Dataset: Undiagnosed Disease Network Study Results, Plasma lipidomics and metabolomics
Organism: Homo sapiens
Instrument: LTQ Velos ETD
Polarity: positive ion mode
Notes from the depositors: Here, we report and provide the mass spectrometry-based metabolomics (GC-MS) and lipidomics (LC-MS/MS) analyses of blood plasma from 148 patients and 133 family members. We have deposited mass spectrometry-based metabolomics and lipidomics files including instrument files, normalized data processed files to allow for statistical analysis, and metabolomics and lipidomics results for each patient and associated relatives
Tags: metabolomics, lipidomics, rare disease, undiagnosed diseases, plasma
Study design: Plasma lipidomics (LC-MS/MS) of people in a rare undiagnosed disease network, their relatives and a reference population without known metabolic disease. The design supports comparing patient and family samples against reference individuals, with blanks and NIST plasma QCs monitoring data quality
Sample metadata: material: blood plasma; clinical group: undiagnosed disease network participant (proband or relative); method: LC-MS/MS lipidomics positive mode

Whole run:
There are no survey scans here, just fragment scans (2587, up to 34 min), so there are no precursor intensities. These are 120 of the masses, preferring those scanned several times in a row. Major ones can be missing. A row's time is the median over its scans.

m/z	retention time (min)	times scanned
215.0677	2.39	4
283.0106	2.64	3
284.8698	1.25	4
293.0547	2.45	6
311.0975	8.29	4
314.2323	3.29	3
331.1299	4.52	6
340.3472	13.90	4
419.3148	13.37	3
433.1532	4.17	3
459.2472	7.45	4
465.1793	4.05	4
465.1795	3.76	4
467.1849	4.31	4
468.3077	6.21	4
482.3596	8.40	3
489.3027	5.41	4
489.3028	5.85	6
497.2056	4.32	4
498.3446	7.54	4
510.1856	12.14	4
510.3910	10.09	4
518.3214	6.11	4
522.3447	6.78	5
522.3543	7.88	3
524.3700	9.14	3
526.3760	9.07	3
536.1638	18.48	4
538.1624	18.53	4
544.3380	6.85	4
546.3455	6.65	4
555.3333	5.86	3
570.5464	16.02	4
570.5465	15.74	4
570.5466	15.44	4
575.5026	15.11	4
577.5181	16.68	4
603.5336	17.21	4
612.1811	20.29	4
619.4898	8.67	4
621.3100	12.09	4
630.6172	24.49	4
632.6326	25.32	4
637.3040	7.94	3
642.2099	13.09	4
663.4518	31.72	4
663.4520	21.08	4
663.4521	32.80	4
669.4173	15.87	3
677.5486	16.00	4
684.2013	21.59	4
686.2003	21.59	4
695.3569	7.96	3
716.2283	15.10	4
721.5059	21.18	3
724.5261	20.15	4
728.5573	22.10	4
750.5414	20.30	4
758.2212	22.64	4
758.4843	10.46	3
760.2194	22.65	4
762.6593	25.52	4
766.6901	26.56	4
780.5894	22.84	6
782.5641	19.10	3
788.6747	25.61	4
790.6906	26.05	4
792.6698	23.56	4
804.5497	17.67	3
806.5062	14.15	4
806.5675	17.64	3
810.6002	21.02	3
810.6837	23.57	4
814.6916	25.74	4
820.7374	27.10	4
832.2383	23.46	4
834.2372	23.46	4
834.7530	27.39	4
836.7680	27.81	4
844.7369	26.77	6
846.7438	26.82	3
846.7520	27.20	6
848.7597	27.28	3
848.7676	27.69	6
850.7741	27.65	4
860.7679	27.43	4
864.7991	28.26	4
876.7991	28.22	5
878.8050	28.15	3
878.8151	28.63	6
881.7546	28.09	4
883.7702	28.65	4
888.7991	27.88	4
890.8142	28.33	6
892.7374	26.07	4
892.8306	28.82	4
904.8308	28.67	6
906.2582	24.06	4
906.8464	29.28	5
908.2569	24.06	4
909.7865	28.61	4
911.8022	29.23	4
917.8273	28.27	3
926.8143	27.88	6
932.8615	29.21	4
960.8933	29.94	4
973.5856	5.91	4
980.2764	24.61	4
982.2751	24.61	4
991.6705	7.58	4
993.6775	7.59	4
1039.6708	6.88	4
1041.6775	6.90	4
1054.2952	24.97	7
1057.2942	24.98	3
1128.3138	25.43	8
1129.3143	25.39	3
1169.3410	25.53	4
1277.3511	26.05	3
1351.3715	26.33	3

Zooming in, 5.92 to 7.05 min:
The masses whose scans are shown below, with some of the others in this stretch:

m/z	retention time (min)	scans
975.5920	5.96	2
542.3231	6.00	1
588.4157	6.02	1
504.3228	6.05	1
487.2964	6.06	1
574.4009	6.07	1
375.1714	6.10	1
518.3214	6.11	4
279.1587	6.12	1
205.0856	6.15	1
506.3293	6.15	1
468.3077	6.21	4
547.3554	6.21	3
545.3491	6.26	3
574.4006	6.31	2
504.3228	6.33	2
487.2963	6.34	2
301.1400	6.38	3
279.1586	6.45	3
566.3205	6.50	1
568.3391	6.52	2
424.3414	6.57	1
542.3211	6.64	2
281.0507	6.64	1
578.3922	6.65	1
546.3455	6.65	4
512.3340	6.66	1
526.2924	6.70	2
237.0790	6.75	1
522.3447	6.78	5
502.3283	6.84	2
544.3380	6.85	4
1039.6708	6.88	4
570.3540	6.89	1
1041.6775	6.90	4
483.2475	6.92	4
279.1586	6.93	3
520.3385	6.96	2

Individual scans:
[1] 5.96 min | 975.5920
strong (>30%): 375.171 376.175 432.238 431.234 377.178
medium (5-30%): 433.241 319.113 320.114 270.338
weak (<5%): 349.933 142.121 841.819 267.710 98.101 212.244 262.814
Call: Best ion formula, uncertain: C58H87O8P2+. The selected precursor is its M+2 isotope peak.

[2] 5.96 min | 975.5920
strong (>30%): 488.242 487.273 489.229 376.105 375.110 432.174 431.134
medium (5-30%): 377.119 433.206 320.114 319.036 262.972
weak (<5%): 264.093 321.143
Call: Best ion formula, uncertain: C58H87O8P2+. The selected precursor is its M+2 isotope peak.

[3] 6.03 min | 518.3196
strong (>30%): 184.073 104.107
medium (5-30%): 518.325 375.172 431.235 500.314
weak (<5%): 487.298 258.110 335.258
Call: By mass alone: 104.107 C5H14NO+. Often a marker: 104.107 (choline); isomers are possible. Ranked ion formulas (unconfirmed): C24H50NNaO7P+ 0.67. If right, neutral C24H50NO7P, [M+Na]+. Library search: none.

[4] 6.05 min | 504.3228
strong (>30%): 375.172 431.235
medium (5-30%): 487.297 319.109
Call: Best ion formula, uncertain: C29H47NO4P+.
Structure candidates for C29H43O4P [M+NH4]+, most likely first: CC(C)(C)c1cc2c(c(C(C)(C)C)c1)OP(=O)(O)Oc1c(cc(C(C)(C)C)cc1C(C)(C)C)C2 (0.47); other (0.53)
Annotated peaks: 487.297: C29H44O4P+ loss of NH3; 431.235: C25H36O4P+ loss of C4H11N; 375.172: C21H28O4P+; 319.109: C17H20O4P+

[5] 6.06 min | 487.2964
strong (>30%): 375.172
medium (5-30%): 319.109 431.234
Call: Tentatively CC(C)(C)c1cc2c(c(C(C)(C)C)c1)OP(=O)(O)Oc1c(cc(C(C)(C)C)cc1C(C)(C)C)C2 (C29H43O4P, [M+H]+). Likely class: Organic phosphoric acids and derivatives.
Structure candidates for C29H43O4P [M+H]+, most likely first: CC(C)(C)c1cc2c(c(C(C)(C)C)c1)OP(=O)(O)Oc1c(cc(C(C)(C)C)cc1C(C)(C)C)C2 (0.54); CC(C)(C)c1ccc2c(C(C)(C)C)c1Cc1c(C(C)(C)C)ccc(c1C(C)(C)C)OP(=O)(O)O2 (0.04); COP1(=O)Oc2c(cc(C(C)(C)C)cc2C(C)(C)C)-c2cc(C(C)(C)C)cc(C(C)(C)C)c2O1 (0.04); CC(C)(C)c1cc2c(c(C(C)(C)C)c1)Cc1c(cc(C(C)(C)C)cc1C(C)(C)C)OP(=O)(O)O2 (0.04); other (0.34)
Annotated peaks: 431.234: C25H36O4P+ loss of C4H8; 375.172: C21H28O4P+; 319.109: C17H20O4P+

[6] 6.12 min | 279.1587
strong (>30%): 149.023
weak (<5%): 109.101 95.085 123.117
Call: [M+H]+ of C16H22O4; a weak lead is Dibutyl phthalate, CCCCOC(=O)c1ccccc1C(=O)OCCCC or something close to it. Likely class: Benzene and substituted derivatives.
Annotated peaks: 149.023: C8H5O3+

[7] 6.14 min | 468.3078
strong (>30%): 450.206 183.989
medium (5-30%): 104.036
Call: Composition C22H47NO7P+; not identified further. This scan alone may not settle the call. Some main peaks are unassigned, so the spectrum may be mixed.

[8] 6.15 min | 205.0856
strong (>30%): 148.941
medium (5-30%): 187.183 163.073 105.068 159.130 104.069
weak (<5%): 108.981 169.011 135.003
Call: Best ion formula, uncertain: C12H13O3+. This scan alone may not settle the call. Some main peaks are unassigned, so the spectrum may be mixed.

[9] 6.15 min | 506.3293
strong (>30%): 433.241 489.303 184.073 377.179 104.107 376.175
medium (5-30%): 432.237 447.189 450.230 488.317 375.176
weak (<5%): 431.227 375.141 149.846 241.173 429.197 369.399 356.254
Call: Neutral losses: NH3 to 489.303. Ranked ion formulas (unconfirmed): C29H48NO4S+ 0.58; C23H49NNaO9+ 0.12. Under C29H48NO4S+: peaks explained: 489.303 C29H45O4S+, 488.317 C29H46NO3S+, 433.241 C25H37O4S+, 377.179 C21H29O4S+, 104.107 C5H14NO+. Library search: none.

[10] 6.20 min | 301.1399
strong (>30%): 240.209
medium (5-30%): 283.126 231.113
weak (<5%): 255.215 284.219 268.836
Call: Composition C16H22NaO4+; not identified further. This ion alone may not settle the call.

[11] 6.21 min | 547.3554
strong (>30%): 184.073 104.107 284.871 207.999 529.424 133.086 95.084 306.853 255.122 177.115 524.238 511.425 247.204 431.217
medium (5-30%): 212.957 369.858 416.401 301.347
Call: By mass alone: 133.086 C6H13O3+, 104.107 C5H14NO+. Often a marker: 133.086 (polyethylene glycol unit), 104.107 (choline); isomers are possible. Formula: undetermined. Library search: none.

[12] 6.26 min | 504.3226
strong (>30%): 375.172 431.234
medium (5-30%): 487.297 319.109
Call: Best ion formula, uncertain: C29H47NO4P+.
Structure candidates for C29H43O4P [M+NH4]+, most likely first: CC(C)(C)c1cc2c(c(C(C)(C)C)c1)OP(=O)(O)Oc1c(cc(C(C)(C)C)cc1C(C)(C)C)C2 (0.47); other (0.53)
Annotated peaks: 487.297: C29H44O4P+ loss of NH3; 431.234: C25H36O4P+ loss of C4H11N; 375.172: C21H28O4P+; 319.109: C17H20O4P+

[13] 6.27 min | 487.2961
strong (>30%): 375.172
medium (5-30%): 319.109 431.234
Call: Tentatively CC(C)(C)c1cc2c(c(C(C)(C)C)c1)OP(=O)(O)Oc1c(cc(C(C)(C)C)cc1C(C)(C)C)C2 (C29H43O4P, [M+H]+). Likely class: Organic phosphoric acids and derivatives.
Structure candidates for C29H43O4P [M+H]+, most likely first: CC(C)(C)c1cc2c(c(C(C)(C)C)c1)OP(=O)(O)Oc1c(cc(C(C)(C)C)cc1C(C)(C)C)C2 (0.54); CC(C)(C)c1ccc2c(C(C)(C)C)c1Cc1c(C(C)(C)C)ccc(c1C(C)(C)C)OP(=O)(O)O2 (0.04); COP1(=O)Oc2c(cc(C(C)(C)C)cc2C(C)(C)C)-c2cc(C(C)(C)C)cc(C(C)(C)C)c2O1 (0.04); CC(C)(C)c1cc2c(c(C(C)(C)C)c1)Cc1c(cc(C(C)(C)C)cc1C(C)(C)C)OP(=O)(O)O2 (0.04); other (0.34)
Annotated peaks: 431.234: C25H36O4P+ loss of C4H8; 375.172: C21H28O4P+; 319.109: C17H20O4P+

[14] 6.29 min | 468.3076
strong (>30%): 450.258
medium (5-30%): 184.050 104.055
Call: Best ion formula, uncertain: C22H47NO7P+. This scan alone may not settle the call. Some main peaks are unassigned, so the spectrum may be mixed.

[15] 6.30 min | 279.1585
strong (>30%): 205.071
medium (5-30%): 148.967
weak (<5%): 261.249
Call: Best ion formula, uncertain: C16H23O4+. Some main peaks are unassigned, so the spectrum may be mixed.

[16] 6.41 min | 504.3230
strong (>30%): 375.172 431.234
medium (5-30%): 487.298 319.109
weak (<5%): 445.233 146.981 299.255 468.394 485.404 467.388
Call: Best ion formula, uncertain: C29H47NO4P+.
Structure candidates for C29H43O4P [M+NH4]+, most likely first: CC(C)(C)c1cc2c(c(C(C)(C)C)c1)OP(=O)(O)Oc1c(cc(C(C)(C)C)cc1C(C)(C)C)C2 (0.47); other (0.53)
Annotated peaks: 487.298: C29H44O4P+ loss of NH3; 431.234: C25H36O4P+ loss of C4H11N; 375.172: C21H28O4P+; 319.109: C17H20O4P+

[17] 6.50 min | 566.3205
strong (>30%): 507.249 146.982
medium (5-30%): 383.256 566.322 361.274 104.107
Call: Probably LPC 20:4, C28H50NO7P, as [M+Na]+.
Annotated peaks: 566.322: C28H50NNaO7P+ precursor; 507.249: C25H41NaO7P+ loss of C3H9N; 361.274: C23H37O3+; 146.982: C2H5NaO4P+; 104.107: C5H14NO+

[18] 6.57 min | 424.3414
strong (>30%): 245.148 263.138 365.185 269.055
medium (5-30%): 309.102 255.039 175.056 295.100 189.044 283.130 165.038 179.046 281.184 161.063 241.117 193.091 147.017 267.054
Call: Best ion formula, uncertain: C25H46NO4+. This scan alone may not settle the call.

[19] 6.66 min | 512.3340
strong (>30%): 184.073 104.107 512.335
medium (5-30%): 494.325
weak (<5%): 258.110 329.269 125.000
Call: A weak lead: LPC 16:0;O, C24H50NO8P, [M+H]+.
Annotated peaks: 512.335: C24H51NO8P+ precursor; 494.325: C24H49NO7P+ loss of H2O; 258.110: C8H21NO6P+; 184.073: C5H15NO4P+; 104.107: C5H14NO+

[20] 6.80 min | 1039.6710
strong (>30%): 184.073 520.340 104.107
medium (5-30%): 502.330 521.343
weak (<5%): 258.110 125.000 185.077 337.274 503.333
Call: Best ion formula, uncertain: C52H101N2O14P2+. Likely class: Glycerophospholipids.
Annotated peaks: 184.073: C5H15NO4P+; 104.107: C5H14NO+

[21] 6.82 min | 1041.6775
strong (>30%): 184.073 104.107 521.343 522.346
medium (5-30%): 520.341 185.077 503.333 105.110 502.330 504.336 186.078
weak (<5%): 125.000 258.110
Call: Best ion formula, uncertain: C52H101N2O14P2+. The selected precursor is its M+2 isotope peak.

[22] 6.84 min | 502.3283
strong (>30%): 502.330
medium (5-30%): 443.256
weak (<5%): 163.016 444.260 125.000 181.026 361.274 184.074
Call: Best ion formula, uncertain: C26H49NO6P+.
Annotated peaks: 502.330: C26H49NO6P+ precursor; 443.256: C23H40O6P+ loss of C3H9N; 361.274: C23H37O3+; 184.074: C5H15NO4P+; 181.026: C5H10O5P+; 163.016: C5H8O4P+; 125.000: C2H6O4P+

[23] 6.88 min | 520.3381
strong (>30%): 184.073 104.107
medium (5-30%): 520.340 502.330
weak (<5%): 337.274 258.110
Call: lysophosphatidylcholine; LPC 18:2; C26H50NO7P; [M+H]+. Double-bond position and branching are not determined.
Annotated peaks: 520.340: C26H51NO7P+ precursor; 502.330: C26H49NO6P+ loss of H2O; 184.073: C5H15NO4P+; 104.107: C5H14NO+

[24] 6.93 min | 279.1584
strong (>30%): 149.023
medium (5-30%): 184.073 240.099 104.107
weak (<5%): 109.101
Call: [M+H]+ of C16H22O4; a weak lead is Dibutyl phthalate, CCCCOC(=O)c1ccccc1C(=O)OCCCC or something close to it. Likely class: Benzene and substituted derivatives.
Annotated peaks: 149.023: C8H5O3+; 109.101: C8H13+

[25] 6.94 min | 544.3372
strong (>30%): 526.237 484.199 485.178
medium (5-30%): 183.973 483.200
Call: Composition C28H51NO7P+; not identified further. This scan alone may not settle the call. Some main peaks are unassigned, so the spectrum may be mixed.

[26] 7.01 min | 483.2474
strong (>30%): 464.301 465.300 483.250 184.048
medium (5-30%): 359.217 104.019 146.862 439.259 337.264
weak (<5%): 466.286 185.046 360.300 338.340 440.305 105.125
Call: Best ion formula, uncertain: C23H41NaO7P+. This ion alone may not settle the call. Some main peaks are unassigned, so the spectrum may be mixed.

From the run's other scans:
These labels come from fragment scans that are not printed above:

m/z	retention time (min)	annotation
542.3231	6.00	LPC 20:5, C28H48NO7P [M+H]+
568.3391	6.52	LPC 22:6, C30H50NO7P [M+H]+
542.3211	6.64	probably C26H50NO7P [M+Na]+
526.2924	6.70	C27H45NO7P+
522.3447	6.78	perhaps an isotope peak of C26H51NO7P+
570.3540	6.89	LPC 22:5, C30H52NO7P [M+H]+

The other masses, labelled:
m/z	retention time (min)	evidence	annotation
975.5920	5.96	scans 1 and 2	perhaps an isotope peak of C58H87O8P2+
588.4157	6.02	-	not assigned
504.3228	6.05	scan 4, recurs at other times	tentatively C29H47NO4P+ (perhaps background, or a peak's tail)
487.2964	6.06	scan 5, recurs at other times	tentatively CC(C)(C)c1cc2c(c(C(C)(C)C)c1)OP(=O)(O)Oc1c(cc(C(C)(C)C)cc1C(C)(C)C)C2, C29H43O4P [M+H]+, usually a lab contaminant (perhaps background, or a peak's tail)
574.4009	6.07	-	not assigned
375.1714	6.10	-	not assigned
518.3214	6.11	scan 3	not assigned
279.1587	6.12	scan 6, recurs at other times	tentatively Dibutyl phthalate or an isomer, C16H22O4 [M+H]+, usually a lab contaminant (perhaps background, or a peak's tail)
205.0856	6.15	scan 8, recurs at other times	tentatively C12H13O3+ (the spectrum may be mixed) (perhaps background, or a peak's tail)
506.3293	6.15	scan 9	not assigned
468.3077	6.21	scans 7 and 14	probably C22H47NO7P+ (the spectrum may be mixed)
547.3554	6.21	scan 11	not assigned
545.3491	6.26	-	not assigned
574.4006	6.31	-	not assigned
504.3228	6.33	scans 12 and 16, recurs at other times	tentatively C29H47NO4P+ (perhaps background, or a peak's tail)
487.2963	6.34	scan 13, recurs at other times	tentatively CC(C)(C)c1cc2c(c(C(C)(C)C)c1)OP(=O)(O)Oc1c(cc(C(C)(C)C)cc1C(C)(C)C)C2, C29H43O4P [M+H]+, usually a lab contaminant (perhaps background, or a peak's tail)
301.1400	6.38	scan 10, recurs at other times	probably C16H22NaO4+ (perhaps background, or a peak's tail)
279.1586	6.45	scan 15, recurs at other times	tentatively C16H23O4+ (the spectrum may be mixed) (perhaps background, or a peak's tail)
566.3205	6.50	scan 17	likely LPC 20:4, C28H50NO7P [M+Na]+
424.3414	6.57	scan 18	tentatively C25H46NO4+
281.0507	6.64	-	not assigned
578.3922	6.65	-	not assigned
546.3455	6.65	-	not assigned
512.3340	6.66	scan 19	tentatively LPC 16:0;O, C24H50NO8P [M+H]+
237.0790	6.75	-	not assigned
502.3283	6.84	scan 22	tentatively C26H49NO6P+
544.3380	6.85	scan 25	probably C28H51NO7P+ (the spectrum may be mixed)
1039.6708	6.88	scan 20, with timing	probably [2M+H]+ of the molecule that gives 520.3385 (LPC 18:2)
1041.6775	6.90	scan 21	perhaps an isotope peak of C52H101N2O14P2+
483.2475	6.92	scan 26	tentatively C23H41NaO7P+ (the spectrum may be mixed)
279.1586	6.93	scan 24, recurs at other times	tentatively Dibutyl phthalate or an isomer, C16H22O4 [M+H]+, usually a lab contaminant (perhaps background, or a peak's tail)
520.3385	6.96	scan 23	LPC 18:2, C26H50NO7P [M+H]+

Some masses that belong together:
- At 6.96 min, 2 masses probably come from one molecule, LPC 18:2 (C26H50NO7P): 520.3385 [M+H]+ and 1039.6708 [2M+H]+.